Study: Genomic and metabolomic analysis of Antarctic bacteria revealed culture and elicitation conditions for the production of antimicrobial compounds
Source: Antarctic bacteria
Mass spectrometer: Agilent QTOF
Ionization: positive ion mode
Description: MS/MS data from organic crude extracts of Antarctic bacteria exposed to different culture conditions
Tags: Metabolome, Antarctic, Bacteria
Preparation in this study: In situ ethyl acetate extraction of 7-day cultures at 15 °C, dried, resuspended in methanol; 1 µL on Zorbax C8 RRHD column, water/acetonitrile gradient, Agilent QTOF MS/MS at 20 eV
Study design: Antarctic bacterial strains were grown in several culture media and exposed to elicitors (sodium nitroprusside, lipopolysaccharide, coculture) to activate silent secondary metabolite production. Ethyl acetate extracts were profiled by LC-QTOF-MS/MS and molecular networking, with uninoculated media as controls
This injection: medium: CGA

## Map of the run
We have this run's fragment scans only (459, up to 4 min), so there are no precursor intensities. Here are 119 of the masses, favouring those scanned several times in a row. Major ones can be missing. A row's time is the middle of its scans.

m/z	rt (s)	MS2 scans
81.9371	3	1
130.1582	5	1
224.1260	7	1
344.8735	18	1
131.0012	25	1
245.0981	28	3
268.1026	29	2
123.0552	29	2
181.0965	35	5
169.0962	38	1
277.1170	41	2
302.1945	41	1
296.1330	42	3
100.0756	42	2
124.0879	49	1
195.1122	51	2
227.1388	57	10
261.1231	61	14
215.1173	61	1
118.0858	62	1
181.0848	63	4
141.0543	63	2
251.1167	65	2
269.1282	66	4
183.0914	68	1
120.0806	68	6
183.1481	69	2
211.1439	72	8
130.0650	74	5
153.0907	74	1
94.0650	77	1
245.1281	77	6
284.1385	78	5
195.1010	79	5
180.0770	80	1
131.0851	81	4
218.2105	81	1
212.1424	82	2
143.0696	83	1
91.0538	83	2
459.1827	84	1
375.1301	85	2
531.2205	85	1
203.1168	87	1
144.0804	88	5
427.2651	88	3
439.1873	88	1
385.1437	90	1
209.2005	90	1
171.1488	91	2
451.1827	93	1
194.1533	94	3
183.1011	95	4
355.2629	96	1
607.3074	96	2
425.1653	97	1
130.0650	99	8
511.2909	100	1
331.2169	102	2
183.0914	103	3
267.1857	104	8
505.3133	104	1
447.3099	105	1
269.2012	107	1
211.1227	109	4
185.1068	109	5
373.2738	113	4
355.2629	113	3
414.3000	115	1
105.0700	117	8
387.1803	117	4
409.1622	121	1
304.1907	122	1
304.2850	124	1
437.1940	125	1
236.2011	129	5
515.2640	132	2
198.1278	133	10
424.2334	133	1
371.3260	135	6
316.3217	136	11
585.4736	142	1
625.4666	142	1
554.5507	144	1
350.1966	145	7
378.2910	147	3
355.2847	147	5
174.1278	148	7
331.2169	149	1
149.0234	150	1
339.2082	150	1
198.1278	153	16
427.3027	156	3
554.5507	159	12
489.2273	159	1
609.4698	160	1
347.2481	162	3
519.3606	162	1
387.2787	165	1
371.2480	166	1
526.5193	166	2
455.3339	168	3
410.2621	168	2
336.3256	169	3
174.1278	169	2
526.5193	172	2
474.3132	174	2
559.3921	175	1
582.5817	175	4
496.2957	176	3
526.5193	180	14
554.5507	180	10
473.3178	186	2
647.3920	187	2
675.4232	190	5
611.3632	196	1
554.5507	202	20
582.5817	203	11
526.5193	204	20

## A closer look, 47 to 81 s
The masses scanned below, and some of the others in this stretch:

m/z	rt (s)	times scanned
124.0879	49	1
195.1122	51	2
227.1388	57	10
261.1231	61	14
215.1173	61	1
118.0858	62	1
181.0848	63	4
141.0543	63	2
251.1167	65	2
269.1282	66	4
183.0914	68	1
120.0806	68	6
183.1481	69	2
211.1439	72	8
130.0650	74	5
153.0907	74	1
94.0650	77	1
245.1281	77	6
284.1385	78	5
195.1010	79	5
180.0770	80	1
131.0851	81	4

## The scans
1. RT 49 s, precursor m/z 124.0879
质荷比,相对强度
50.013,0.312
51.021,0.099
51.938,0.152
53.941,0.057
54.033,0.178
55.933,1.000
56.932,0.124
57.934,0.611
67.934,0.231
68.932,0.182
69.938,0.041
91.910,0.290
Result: Reads as inorganic or metal-containing ion.

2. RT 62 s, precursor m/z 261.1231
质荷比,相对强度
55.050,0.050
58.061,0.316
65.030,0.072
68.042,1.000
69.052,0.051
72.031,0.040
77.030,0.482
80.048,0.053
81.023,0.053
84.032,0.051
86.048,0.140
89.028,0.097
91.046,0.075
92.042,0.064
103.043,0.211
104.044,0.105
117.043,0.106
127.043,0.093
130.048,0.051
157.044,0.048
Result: Ion formula C14H17N2O3+; adduct and structure open. This scan alone may not settle the call. Much of the strong signal is not assigned to this ion.

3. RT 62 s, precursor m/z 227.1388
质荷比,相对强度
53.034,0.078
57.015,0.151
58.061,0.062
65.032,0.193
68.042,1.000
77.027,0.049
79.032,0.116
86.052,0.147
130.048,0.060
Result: Ion formula probably C11H19N2O3+. This scan alone may not settle the call. Much of the strong signal is not assigned to this ion.

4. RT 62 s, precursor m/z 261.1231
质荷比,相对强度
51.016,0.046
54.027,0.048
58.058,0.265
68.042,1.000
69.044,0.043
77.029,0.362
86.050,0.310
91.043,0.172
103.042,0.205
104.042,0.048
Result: Ion formula probably C14H17N2O3+. This scan alone may not settle the call. Much of the strong signal is not assigned to this ion.

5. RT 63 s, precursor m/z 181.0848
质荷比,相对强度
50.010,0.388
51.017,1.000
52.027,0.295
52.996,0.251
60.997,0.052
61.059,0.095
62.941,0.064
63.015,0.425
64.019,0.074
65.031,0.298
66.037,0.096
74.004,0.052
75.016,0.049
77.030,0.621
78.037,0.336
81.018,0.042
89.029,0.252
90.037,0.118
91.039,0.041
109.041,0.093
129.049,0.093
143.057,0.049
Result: Ion formula probably C10H13O3+. Much of the strong signal is not assigned to this ion.

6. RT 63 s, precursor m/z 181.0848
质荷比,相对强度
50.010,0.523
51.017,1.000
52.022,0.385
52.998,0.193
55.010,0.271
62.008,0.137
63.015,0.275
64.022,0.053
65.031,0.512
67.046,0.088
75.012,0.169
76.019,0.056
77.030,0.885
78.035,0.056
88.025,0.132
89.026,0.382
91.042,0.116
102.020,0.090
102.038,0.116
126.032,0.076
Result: Ion formula probably C10H13O3+. Much of the strong signal is not assigned to this ion.

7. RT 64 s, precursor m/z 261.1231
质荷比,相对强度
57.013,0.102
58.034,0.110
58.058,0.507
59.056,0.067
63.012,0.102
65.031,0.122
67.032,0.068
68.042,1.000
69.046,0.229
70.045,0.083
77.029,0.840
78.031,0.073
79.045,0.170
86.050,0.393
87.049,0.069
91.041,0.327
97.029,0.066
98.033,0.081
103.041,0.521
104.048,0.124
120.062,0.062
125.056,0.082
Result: Ion formula probably C14H17N2O3+. This scan alone may not settle the call. Much of the strong signal is not assigned to this ion.

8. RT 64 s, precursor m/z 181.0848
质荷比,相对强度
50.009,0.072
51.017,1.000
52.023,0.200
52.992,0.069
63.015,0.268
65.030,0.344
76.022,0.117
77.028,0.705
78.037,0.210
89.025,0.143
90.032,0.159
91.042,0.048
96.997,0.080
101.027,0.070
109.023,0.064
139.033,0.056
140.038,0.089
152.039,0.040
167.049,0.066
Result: Ion formula probably C10H13O3+. Much of the strong signal is not assigned to this ion.

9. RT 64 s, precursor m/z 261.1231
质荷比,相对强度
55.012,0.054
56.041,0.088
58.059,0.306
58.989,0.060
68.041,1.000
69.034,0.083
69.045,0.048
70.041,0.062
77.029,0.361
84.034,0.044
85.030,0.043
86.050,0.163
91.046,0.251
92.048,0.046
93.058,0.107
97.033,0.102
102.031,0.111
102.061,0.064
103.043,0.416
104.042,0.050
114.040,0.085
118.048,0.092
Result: Ion formula C14H17N2O3+; adduct and structure open. This scan alone may not settle the call. Much of the strong signal is not assigned to this ion.

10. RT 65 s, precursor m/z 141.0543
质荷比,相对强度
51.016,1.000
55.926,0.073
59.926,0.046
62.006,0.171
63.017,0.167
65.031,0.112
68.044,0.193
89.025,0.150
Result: Ion formula probably C7H9O3+. Much of the strong signal is not assigned to this ion.

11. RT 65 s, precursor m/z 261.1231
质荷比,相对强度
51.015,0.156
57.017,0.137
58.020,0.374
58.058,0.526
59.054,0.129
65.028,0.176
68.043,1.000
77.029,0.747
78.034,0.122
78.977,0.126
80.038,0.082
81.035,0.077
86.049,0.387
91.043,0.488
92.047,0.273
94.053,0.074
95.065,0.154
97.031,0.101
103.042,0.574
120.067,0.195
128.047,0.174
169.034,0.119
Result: Ion formula probably C14H17N2O3+. This scan alone may not settle the call. Much of the strong signal is not assigned to this ion.

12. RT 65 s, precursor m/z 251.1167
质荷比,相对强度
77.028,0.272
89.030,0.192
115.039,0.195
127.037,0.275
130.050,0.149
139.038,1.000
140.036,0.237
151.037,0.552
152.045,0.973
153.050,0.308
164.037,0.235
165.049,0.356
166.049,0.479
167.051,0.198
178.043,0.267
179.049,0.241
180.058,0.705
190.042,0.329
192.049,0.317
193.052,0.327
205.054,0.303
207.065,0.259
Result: Low-mass fragments fit 130.050 C5H8NO3+. No formula scored well. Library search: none.

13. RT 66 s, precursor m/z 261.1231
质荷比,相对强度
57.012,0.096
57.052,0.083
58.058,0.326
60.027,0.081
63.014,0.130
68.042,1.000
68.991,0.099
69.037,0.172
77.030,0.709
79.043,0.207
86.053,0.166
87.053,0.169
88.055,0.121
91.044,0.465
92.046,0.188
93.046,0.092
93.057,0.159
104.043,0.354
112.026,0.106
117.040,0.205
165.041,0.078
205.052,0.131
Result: Ion formula probably C14H17N2O3+. This scan alone may not settle the call. Much of the strong signal is not assigned to this ion.

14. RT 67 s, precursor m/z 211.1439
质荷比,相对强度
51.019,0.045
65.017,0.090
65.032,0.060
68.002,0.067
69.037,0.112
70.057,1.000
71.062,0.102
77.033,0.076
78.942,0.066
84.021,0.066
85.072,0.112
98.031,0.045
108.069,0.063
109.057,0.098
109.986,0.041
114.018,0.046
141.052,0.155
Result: Ion formula probably C11H19N2O2+. This scan alone may not settle the call. Much of the strong signal is not assigned to this ion.

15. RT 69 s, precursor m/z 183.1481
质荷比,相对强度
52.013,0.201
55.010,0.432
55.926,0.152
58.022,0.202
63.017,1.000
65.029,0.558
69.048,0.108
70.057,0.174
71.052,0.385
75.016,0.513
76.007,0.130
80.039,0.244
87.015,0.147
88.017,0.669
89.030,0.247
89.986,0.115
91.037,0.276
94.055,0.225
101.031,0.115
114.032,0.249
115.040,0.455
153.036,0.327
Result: Ion formula probably C10H19N2O+. This scan alone may not settle the call. Much of the strong signal is not assigned to this ion.

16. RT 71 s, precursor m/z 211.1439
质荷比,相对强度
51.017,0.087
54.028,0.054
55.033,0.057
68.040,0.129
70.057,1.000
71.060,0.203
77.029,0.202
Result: Ion formula probably C11H19N2O2+. This scan alone may not settle the call. Much of the strong signal is not assigned to this ion.

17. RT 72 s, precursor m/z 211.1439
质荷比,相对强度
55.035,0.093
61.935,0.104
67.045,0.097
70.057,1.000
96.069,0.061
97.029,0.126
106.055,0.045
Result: Ion formula probably C11H19N2O2+. This scan alone may not settle the call. Much of the strong signal is not assigned to this ion.

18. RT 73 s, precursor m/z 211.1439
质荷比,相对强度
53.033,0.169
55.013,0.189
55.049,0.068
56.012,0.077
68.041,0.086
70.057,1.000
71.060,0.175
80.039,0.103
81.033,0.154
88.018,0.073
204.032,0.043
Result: Ion formula probably C11H19N2O2+. This scan alone may not settle the call. Much of the strong signal is not assigned to this ion.

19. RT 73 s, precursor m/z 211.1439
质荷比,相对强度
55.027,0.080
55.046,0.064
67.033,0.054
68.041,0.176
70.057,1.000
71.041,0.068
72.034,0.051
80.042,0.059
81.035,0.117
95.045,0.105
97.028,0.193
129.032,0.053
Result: Ion formula probably C11H19N2O2+. This scan alone may not settle the call. Much of the strong signal is not assigned to this ion.

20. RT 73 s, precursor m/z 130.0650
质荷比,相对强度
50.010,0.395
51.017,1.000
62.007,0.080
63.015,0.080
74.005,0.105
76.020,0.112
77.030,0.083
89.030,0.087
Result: Ion formula probably C9H8N+. Much of the strong signal is not assigned to this ion.

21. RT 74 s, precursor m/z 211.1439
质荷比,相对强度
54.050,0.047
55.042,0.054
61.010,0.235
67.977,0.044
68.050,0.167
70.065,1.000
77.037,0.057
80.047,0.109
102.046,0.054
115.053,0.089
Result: Assigned product ions: 115.053 C9H7+, 70.065 C4H8N+, 68.050 C4H6N+. [M+H]+ of C11H18N2O2; a weak lead is Cyclo(proline-leucine), CC(C)CC1NC(=O)C2CCCN2C1=O or something close to it.

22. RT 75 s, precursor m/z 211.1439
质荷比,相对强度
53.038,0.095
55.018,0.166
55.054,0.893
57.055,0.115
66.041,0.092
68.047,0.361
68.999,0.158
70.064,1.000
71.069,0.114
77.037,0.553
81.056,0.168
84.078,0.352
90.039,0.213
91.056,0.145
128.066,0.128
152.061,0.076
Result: Likely formula C11H18N2O2 ([M+H]+, ion C11H19N2O2+). This scan alone may not settle the call.
Candidates for C11H18N2O2 [M+H]+, with the chance of each:
  Cyclo(proline-leucine), CC(C)CC1NC(=O)C2CCCN2C1=O (31%)
  none of these (69%)

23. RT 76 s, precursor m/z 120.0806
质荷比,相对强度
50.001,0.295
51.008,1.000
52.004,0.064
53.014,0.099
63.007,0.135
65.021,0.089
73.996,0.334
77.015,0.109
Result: Ion formula C8H10N+; adduct and structure open. This scan alone may not settle the call. Much of the strong signal is not assigned to this ion.

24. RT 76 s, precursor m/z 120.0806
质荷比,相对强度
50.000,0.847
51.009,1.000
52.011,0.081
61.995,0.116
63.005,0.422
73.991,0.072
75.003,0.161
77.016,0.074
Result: Ion formula C8H10N+; adduct and structure open. This scan alone may not settle the call. Much of the strong signal is not assigned to this ion.

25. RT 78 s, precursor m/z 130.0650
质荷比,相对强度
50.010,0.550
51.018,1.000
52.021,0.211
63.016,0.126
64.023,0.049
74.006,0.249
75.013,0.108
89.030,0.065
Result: Ion formula probably C9H8N+. Much of the strong signal is not assigned to this ion.

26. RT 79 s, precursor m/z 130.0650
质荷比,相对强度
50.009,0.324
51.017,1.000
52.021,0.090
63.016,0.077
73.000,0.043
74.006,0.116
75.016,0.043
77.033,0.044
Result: Ion formula probably C9H8N+. Much of the strong signal is not assigned to this ion.

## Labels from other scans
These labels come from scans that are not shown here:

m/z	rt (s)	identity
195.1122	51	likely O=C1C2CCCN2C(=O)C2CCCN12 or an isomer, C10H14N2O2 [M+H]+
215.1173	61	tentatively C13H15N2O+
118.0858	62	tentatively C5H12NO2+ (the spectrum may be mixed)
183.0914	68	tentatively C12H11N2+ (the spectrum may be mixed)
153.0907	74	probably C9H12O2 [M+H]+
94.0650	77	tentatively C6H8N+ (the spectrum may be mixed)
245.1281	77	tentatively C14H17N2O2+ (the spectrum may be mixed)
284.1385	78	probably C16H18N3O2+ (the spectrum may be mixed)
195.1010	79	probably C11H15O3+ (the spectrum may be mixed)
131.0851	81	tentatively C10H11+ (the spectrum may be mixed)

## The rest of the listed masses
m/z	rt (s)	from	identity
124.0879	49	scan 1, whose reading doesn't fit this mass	not assigned
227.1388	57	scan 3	tentatively C11H19N2O3+ (the spectrum may be mixed)
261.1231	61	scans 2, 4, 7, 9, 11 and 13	probably C14H17N2O3+ (the spectrum may be mixed)
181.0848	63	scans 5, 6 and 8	tentatively C10H13O3+ (the spectrum may be mixed)
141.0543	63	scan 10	tentatively C7H9O3+ (the spectrum may be mixed)
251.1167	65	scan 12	not assigned
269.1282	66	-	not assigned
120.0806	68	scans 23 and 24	probably C8H10N+ (the spectrum may be mixed)
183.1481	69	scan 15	tentatively C10H19N2O+ (the spectrum may be mixed)
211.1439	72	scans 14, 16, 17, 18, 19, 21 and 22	tentatively Cyclo(proline-leucine) or an isomer, C11H18N2O2 [M+H]+
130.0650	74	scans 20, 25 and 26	tentatively C9H8N+ (the spectrum may be mixed)
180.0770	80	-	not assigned